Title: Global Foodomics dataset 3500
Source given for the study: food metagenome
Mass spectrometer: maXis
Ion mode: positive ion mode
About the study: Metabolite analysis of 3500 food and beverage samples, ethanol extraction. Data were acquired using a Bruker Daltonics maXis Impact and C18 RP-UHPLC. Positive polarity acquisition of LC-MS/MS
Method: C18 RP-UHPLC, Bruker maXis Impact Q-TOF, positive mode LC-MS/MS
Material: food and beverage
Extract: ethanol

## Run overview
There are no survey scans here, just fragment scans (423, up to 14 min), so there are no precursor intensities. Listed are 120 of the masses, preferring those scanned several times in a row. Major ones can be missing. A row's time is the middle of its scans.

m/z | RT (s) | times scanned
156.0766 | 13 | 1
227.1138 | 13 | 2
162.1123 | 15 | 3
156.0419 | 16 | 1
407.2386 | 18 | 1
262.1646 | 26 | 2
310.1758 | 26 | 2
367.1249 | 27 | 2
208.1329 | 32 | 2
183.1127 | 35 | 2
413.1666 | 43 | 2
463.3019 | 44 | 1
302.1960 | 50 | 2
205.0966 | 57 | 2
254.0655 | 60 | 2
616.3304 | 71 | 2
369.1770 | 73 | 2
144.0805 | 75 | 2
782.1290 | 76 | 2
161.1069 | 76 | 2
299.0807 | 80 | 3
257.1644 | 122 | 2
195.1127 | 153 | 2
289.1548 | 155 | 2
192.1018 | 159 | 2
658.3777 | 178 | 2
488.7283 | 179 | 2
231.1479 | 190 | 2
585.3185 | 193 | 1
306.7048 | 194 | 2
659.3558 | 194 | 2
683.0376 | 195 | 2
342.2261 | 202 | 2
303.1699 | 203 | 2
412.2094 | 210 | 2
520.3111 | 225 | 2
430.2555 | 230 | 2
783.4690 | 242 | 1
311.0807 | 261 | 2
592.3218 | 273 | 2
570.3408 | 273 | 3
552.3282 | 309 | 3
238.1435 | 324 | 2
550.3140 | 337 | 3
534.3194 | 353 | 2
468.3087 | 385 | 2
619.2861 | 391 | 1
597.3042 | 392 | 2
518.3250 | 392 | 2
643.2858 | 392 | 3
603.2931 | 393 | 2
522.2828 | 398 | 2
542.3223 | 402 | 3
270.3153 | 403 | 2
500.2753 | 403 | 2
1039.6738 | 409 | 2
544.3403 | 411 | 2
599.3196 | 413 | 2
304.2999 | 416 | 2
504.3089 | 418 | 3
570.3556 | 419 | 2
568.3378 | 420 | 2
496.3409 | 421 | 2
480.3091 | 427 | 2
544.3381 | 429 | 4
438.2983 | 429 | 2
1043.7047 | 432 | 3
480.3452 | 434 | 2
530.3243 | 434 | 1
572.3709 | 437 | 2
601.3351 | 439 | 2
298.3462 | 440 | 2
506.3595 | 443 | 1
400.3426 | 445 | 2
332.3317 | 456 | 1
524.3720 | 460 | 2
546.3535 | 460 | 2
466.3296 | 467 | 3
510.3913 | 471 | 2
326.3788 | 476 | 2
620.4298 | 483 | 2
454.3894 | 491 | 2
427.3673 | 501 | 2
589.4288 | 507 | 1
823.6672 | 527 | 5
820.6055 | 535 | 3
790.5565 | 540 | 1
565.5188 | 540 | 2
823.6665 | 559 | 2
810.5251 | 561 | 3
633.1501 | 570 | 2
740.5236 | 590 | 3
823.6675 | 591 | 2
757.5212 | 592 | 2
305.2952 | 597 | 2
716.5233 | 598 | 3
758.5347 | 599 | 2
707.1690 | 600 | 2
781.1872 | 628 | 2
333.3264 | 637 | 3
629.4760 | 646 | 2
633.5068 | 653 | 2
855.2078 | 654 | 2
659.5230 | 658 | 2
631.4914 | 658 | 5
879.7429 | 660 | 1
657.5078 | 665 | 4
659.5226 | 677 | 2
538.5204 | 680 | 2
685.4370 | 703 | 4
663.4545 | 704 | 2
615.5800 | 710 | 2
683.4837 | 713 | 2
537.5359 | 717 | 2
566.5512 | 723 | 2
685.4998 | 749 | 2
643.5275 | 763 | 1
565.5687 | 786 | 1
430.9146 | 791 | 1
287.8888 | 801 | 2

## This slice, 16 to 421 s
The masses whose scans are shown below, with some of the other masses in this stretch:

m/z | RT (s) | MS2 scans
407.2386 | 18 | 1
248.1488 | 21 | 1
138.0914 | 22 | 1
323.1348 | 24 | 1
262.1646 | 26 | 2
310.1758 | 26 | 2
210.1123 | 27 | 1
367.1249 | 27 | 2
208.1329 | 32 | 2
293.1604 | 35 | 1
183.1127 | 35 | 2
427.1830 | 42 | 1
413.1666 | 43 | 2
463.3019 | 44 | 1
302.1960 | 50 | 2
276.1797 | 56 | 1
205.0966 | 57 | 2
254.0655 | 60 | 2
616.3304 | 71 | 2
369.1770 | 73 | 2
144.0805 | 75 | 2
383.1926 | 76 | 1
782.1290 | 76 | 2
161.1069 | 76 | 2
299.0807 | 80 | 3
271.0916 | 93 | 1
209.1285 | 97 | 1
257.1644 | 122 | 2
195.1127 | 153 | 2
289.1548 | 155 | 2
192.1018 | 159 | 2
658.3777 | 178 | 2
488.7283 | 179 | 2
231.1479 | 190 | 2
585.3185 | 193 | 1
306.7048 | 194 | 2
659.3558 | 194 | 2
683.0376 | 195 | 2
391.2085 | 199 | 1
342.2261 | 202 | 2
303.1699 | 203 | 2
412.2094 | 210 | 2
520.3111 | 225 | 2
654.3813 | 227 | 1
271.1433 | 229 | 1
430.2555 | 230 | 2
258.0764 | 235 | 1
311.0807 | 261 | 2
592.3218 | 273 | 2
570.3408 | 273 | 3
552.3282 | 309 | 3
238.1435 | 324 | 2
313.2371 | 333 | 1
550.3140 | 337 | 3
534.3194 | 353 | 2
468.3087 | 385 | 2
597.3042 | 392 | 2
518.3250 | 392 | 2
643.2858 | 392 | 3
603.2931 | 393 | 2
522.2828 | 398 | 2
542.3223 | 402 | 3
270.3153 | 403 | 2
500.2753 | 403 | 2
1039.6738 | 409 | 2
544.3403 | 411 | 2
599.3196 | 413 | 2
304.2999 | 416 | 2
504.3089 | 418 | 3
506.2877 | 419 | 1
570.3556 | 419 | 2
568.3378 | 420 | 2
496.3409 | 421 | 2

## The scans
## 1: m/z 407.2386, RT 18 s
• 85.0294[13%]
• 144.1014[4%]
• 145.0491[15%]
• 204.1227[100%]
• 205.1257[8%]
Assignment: Composition C18H35N2O8+; not identified further.
Assigned peaks:
85.0294 C4H5O2+
144.1014 C7H14NO2+
145.0491 C6H9O4+
204.1227 C9H18NO4+

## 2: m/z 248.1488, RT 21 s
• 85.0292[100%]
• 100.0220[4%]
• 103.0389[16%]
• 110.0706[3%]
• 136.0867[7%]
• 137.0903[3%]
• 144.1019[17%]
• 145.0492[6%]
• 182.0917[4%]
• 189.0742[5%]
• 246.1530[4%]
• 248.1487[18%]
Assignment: CAR 4:0;O, C11H21NO5, [M+H]+; acylcarnitine by its class-specific fragments. The places of the oxygens and of any double bond are not determined.
Assigned peaks:
85.0292 C4H5O2+
103.0389 C4H7O3+
144.1019 C7H14NO2+
145.0492 C6H9O4+
248.1487 precursor

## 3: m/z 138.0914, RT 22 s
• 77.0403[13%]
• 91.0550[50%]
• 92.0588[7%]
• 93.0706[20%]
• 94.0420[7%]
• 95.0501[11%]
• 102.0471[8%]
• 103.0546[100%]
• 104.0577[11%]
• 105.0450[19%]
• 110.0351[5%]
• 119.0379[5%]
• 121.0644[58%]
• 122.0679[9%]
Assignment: Tentative: Tyramine (C8H11NO, [M+H]+), c1(O)ccc(CCN)cc1, or a close isomer. Alternative with the same formula: m-Tyramine (NCCc1cccc(O)c1).
Assigned peaks:
91.0550 C7H7+ loss of CH5NO
93.0706 C7H9+ loss of CH3NO
95.0501 C6H7O+ loss of C2H5N
103.0546 C8H7+ loss of H2O + NH3
121.0644 C8H9O+ loss of NH3

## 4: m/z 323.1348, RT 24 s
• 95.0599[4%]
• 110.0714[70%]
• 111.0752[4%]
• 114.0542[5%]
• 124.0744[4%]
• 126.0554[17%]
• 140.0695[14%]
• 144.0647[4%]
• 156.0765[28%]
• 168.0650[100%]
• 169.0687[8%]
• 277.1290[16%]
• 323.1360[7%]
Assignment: Precursor loses CH2O2 to 277.1290. Formula candidates: C14H19N4O5+ 0.58. If right, neutral C14H18N4O5, [M+H]+. If C14H19N4O5+: fragment formulas: 277.1290 C13H17N4O3+, 168.0650 C8H10NO3+, 156.0765 C6H10N3O2+, 126.0554 C6H8NO2+, 114.0542 C5H8NO2+, 110.0714 C5H8N3+, 95.0599 C5H7N2+. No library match.

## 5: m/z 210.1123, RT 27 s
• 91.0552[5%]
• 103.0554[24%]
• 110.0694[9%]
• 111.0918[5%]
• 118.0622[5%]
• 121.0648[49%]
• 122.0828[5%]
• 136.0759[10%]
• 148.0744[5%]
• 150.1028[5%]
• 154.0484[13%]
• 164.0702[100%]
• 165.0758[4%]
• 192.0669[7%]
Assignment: Ion C11H16NO3+, likely [M+H]+ of C11H15NO3; structure open.
Assigned peaks:
91.0552 C7H7+
121.0648 C8H9O+ loss of C3H7NO2
136.0759 C8H10NO+ loss of C3H6O2
164.0702 C9H10NO2+ loss of C2H6O

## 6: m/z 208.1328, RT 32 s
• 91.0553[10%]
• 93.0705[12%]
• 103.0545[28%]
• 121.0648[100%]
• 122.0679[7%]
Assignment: Composition C12H18NO2+; not identified further.
Assigned peaks:
91.0553 C7H7+
93.0705 C7H9+
103.0545 C8H7+
121.0648 C8H9O+ loss of C4H9NO

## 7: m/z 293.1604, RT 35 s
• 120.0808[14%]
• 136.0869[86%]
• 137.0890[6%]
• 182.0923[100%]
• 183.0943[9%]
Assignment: By mass alone: 120.0808 C8H10N+. Formula candidates: C14H21N4O3+ 0.37. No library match.

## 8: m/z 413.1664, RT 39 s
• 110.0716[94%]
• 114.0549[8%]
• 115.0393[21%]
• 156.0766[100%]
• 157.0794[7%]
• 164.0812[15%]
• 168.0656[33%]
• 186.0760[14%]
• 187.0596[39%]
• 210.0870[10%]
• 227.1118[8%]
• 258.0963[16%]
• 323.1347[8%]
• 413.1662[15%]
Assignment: Ion C17H25N4O8+, likely [M+H]+ of C17H24N4O8; structure open. Likely class: Peptidomimetics.
Assigned peaks:
110.0716 C5H8N3+
114.0549 C5H8NO2+
115.0393 C5H7O3+
156.0766 C6H10N3O2+
164.0812 C8H10N3O+
168.0656 C8H10NO3+
186.0760 C8H12NO4+
187.0596 C8H11O5+
210.0870 C9H12N3O3+
323.1347 C14H19N4O5+ loss of C3H6O3
413.1662 precursor

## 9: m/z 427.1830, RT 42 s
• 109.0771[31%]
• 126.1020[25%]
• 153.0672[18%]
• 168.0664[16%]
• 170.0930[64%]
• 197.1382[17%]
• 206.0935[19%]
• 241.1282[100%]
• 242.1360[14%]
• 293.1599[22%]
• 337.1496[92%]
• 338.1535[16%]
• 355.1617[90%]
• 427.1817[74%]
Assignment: By mass alone: 168.0664 C8H10NO3+, 126.1020 C6H12N3+, 109.0771 C6H9N2+. No confident formula. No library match.

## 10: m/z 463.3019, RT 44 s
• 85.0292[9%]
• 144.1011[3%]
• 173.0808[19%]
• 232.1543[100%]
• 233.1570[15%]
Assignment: Composition C22H43N2O8+; not identified further.
Assigned peaks:
85.0292 C4H5O2+
173.0808 C8H13O4+
232.1543 C11H22NO4+

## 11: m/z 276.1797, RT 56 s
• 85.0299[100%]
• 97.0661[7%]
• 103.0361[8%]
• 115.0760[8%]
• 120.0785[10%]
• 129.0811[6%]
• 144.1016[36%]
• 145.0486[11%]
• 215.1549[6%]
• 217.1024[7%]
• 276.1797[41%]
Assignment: Level 3: CAR 6:0;O | C13H25NO5 | [M+H]+.
Assigned peaks:
115.0760 C6H11O2+
144.1016 C7H14NO2+
276.1797 precursor

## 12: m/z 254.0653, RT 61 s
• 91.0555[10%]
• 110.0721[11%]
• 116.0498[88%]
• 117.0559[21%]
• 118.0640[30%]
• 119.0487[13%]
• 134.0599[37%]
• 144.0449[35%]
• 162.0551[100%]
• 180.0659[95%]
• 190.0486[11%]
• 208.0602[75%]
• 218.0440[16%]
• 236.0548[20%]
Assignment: Ion C11H12NO6+, likely [M+H]+ of C11H11NO6; structure open.
Assigned peaks:
116.0498 C8H6N+
119.0487 C8H7O+
134.0599 C8H8NO+
144.0449 C9H6NO+
162.0551 C9H8NO2+ loss of C2H4O4
180.0659 C9H10NO3+ loss of C2H2O3
208.0602 C10H10NO4+ loss of CH2O2
218.0440 C11H8NO4+ loss of 2 H2O
236.0548 C11H10NO5+ loss of H2O

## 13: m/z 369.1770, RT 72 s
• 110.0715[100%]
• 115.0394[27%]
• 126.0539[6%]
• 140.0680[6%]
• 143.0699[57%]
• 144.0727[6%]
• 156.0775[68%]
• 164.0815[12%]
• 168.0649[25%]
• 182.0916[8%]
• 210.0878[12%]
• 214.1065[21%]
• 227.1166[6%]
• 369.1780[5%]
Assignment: Ion C16H25N4O6+, likely [M+H]+ of C16H24N4O6; structure open.
Chance of each structure for C16H24N4O6 [M+H]+:
CCOC(=O)CCCC(=O)NCCC(=O)NC(Cc1cnc[nH]1)C(=O)O (in silico) (0.21)
not listed (0.79)
Assigned peaks:
110.0715 C5H8N3+
115.0394 C5H7O3+
143.0699 C7H11O3+
156.0775 C6H10N3O2+
164.0815 C8H10N3O+
168.0649 C8H10NO3+
182.0916 C8H12N3O2+
210.0878 C9H12N3O3+
369.1780 precursor

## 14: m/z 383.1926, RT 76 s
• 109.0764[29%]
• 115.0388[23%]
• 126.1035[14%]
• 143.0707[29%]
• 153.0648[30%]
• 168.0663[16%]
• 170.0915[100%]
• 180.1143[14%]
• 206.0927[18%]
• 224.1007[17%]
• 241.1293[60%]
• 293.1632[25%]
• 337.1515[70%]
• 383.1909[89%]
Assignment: Ion C17H27N4O6+, likely [M+H]+ of C17H26N4O6; structure open. Likely class: Peptidomimetics.
Chance of each structure for C17H26N4O6 [M+H]+:
CCOC(=O)CCCC(=O)NCCC(=O)NC(Cc1cncn1C)C(=O)O (in silico) (0.19)
not listed (0.81)
Assigned peaks:
109.0764 C6H9N2+
115.0388 C5H7O3+
126.1035 C6H12N3+
143.0707 C7H11O3+
168.0663 C8H10NO3+
180.1143 C9H14N3O+
206.0927 C10H12N3O2+
241.1293 C10H17N4O3+
293.1632 C16H23NO4+•
337.1515 C15H21N4O5+ loss of C2H6O
383.1909 precursor

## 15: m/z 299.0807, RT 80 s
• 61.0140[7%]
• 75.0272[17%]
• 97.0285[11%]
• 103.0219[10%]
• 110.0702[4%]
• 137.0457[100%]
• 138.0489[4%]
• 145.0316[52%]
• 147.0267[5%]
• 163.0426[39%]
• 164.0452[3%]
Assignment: 5'-Methylthioinosine, C11H14N4O4S, [M+H]+, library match (level 2). SMILES CSCC1OC(n2cnc3c(=O)[nH]cnc32)C(O)C1O.
Assigned peaks:
75.0272 C3H7S+
97.0285 C5H5O2+
103.0219 C4H7OS+
137.0457 C5H5N4O+ from *n1cnc2c(=O)[nH]cnc21
145.0316 C6H9O2S+
163.0426 C6H11O3S+ from *C1OC(CSC)C(O)C1O

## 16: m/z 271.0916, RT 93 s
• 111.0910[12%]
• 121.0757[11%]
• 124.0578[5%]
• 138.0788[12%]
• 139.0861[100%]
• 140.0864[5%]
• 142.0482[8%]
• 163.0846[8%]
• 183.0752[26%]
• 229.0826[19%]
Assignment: Precursor loses C2H2O to 229.0826. By mass alone: 121.0757 C7H9N2+, 111.0910 C6H11N2+. Formula candidates: C11H15N2O6+ 0.41. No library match.

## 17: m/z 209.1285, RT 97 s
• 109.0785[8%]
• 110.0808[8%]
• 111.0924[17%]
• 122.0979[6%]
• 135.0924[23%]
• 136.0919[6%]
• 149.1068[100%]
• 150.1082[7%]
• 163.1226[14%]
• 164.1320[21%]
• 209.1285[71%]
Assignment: Composition C11H17N2O2+; not identified further.
Assigned peaks:
111.0924 C6H11N2+ loss of C5H6O2
135.0924 C8H11N2+ loss of C3H6O2
149.1068 C9H13N2+ loss of C2H4O2
163.1226 C10H15N2+ loss of CH2O2
164.1320 C10H16N2+•
209.1285 precursor

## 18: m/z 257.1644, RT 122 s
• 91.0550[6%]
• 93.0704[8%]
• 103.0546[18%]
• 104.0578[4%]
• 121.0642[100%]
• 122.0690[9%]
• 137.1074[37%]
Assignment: Composition C16H21N2O+; not identified further.
Assigned peaks:
91.0550 C7H7+
93.0704 C7H9+
103.0546 C8H7+
121.0642 C8H9O+
137.1074 C8H13N2+

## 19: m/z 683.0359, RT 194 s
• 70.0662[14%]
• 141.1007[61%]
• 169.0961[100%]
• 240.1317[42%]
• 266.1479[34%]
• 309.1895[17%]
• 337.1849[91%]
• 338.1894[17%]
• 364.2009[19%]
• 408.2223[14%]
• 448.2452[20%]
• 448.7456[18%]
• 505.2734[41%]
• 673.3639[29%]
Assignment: By mass alone: 70.0662 C4H8N+. No confident formula. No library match.

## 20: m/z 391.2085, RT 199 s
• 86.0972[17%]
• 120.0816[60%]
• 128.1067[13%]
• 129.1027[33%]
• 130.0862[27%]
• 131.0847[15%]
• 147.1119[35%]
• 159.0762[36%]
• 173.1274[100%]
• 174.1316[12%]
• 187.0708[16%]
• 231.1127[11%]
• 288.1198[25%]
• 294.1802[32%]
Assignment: By mass alone: 159.0762 C6H11N2O3+, 129.1027 C6H13N2O+, 120.0816 C8H10N+, 86.0972 C5H12N+. Possible markers: 120.0816 (phenylalanine immonium), 86.0972 (leucine or isoleucine immonium). No confident formula. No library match.

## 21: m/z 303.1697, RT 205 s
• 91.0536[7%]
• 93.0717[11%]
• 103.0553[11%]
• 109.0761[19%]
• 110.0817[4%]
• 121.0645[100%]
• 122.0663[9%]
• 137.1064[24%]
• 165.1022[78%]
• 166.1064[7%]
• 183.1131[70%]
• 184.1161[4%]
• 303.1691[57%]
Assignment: Composition C17H23N2O3+; not identified further.
Assigned peaks:
91.0536 C7H7+
103.0553 C8H7+
109.0761 C6H9N2+
121.0645 C8H9O+
165.1022 C9H13N2O+
183.1131 C9H15N2O2+
303.1691 precursor

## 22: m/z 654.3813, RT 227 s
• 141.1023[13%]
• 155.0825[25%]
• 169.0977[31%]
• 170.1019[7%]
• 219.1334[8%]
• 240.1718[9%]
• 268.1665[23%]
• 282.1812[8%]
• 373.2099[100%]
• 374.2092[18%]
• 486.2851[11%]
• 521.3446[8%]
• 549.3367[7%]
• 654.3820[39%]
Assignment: No confident formula. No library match.

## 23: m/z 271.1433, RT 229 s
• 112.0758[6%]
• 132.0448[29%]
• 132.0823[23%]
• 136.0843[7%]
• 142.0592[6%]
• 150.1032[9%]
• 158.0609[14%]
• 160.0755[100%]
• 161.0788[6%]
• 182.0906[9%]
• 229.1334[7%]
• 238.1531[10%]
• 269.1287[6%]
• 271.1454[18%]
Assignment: Formula candidates: C16H19N2O2+ 0.57. If right, neutral C16H18N2O2, [M+H]+. If C16H19N2O2+: fragment formulas: 229.1334 C14H17N2O+, 160.0755 C10H10NO+, 158.0609 C10H8NO+, 132.0448 C8H6NO+, 112.0758 C6H10NO+. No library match.

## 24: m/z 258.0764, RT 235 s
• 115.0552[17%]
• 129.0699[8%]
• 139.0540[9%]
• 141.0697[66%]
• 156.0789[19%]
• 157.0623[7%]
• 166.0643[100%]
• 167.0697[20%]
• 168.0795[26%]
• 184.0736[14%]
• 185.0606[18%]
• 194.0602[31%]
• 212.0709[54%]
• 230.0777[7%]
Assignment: Composition C14H12NO4+; not identified further.
Assigned peaks:
115.0552 C9H7+
129.0699 C10H9+
139.0540 C11H7+
141.0697 C11H9+
166.0643 C12H8N+ loss of C2H4O4
185.0606 C12H9O2+ loss of C2H3NO2
194.0602 C13H8NO+ loss of CH2O2 + H2O
212.0709 C13H10NO2+ loss of CH2O2

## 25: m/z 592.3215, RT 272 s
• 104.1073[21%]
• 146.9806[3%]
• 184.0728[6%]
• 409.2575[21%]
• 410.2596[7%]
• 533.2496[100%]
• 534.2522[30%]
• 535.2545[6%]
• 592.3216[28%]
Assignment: A weak lead: LPC 18:1;O3, C26H52NO10P, [M+Na]+. Another ion of the same compound would help confirm this.
Assigned peaks:
104.1073 C5H14NO+
533.2496 C23H43NaO10P+ loss of C3H9N
592.3216 precursor

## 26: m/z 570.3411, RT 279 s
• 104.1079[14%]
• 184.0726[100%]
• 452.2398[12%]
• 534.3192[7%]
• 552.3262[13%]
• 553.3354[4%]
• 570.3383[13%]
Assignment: Elutes with scan 25, and the two masses fit one molecule, C26H52NO10P, as [M+Na]+ there and [M+H]+ here. A weak lead: LPC 18:1;O3, C26H52NO10P, [M+H]+.
Assigned peaks:
104.1079 C5H14NO+
184.0726 C5H15NO4P+
452.2398 C20H39NO8P+
534.3192 C26H49NO8P+ loss of 2 H2O
570.3383 precursor

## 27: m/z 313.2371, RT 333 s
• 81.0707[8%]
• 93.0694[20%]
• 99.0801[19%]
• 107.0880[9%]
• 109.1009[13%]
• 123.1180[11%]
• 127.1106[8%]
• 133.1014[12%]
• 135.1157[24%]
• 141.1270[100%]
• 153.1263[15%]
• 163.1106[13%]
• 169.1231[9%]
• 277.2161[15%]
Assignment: Composition C18H33O4+; not identified further.
Assigned peaks:
81.0707 C6H9+
93.0694 C7H9+
99.0801 C6H11O+
109.1009 C8H13+
133.1014 C10H13+
141.1270 C9H17O+
169.1231 C10H17O2+
277.2161 C18H29O2+ loss of 2 H2O

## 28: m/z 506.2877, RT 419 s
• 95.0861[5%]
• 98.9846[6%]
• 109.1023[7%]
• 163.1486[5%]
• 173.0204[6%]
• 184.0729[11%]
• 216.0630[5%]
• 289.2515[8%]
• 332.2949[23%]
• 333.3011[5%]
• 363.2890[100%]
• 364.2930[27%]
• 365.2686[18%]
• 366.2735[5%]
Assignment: Composition C24H45NO8P+; not identified further.
Assigned peaks:
95.0861 C7H11+
98.9846 H4O4P+
109.1023 C8H13+
163.1486 C12H19+
173.0204 C3H10O6P+
184.0729 C5H15NO4P+
216.0630 C5H15NO6P+
289.2515 C20H33O+
332.2949 C22H38NO+
363.2890 C23H39O3+
365.2686 C22H37O4+

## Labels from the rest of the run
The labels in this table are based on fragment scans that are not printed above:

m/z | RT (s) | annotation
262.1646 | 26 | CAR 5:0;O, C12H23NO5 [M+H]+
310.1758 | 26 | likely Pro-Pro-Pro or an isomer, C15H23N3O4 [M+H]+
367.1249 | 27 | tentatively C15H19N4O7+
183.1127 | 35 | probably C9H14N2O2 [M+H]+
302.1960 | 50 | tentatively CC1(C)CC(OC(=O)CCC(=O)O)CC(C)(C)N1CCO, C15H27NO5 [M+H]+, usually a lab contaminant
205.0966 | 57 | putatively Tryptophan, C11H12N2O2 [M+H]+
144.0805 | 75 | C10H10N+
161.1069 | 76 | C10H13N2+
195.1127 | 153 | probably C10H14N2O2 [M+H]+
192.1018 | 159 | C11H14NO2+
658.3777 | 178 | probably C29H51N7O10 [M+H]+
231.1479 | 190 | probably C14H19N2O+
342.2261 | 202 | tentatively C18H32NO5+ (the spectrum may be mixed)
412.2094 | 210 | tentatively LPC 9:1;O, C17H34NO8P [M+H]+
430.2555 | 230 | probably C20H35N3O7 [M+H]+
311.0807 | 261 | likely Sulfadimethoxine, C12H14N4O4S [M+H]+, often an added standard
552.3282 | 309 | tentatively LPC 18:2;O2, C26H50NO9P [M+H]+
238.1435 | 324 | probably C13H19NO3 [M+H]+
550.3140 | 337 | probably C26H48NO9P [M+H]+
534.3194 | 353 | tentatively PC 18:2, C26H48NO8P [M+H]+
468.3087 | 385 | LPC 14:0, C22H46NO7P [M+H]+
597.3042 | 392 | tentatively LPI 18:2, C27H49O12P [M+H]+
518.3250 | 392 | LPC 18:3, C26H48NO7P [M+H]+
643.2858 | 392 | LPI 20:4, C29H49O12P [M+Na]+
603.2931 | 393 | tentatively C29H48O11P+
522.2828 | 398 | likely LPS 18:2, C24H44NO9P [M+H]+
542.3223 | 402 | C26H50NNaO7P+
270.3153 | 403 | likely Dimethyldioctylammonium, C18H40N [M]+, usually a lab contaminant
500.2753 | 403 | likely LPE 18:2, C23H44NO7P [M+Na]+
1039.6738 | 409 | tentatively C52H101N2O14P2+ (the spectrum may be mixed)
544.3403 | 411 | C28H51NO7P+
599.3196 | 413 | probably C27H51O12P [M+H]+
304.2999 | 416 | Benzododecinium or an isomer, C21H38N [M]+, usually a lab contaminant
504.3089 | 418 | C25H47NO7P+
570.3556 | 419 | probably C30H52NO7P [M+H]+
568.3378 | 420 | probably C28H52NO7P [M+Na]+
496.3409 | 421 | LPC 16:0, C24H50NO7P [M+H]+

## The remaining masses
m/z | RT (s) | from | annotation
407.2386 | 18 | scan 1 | C18H35N2O8+
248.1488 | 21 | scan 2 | CAR 4:0;O, C11H21NO5 [M+H]+
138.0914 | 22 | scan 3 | tentatively Tyramine or an isomer, C8H11NO [M+H]+
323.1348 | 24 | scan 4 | unknown
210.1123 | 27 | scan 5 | probably C11H15NO3 [M+H]+
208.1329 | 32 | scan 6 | C12H18NO2+
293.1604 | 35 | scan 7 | unknown
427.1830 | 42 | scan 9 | unknown
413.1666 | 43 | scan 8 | probably C17H24N4O8 [M+H]+
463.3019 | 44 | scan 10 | C22H43N2O8+
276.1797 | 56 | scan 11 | CAR 6:0;O, C13H25NO5 [M+H]+
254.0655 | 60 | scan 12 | probably C11H11NO6 [M+H]+
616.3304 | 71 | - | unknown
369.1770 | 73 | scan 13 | probably C16H24N4O6 [M+H]+
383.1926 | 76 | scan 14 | probably C17H26N4O6 [M+H]+
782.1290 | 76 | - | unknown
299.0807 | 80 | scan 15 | putatively 5'-Methylthioinosine, C11H14N4O4S [M+H]+
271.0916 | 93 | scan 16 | unknown
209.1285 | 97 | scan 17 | C11H17N2O2+
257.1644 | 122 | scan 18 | C16H21N2O+
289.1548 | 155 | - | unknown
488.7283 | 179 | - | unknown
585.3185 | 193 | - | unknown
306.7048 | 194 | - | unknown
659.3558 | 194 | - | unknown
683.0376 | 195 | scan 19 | unknown
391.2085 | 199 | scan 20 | unknown
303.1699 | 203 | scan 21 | C17H23N2O3+
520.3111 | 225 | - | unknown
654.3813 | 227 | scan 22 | unknown
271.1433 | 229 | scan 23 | unknown
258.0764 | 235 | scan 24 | C14H12NO4+
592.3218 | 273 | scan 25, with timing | probably [M+Na]+ of the molecule that gives 570.3408 (tentatively LPC 18:1;O3)
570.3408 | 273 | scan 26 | tentatively LPC 18:1;O3, C26H52NO10P [M+H]+
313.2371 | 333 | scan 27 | C18H33O4+
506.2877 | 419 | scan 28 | C24H45NO8P+

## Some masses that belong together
- At 273 s, 2 masses probably come from one molecule, tentatively LPC 18:1;O3 (C26H52NO10P): 570.3408 [M+H]+ and 592.3218 [M+Na]+.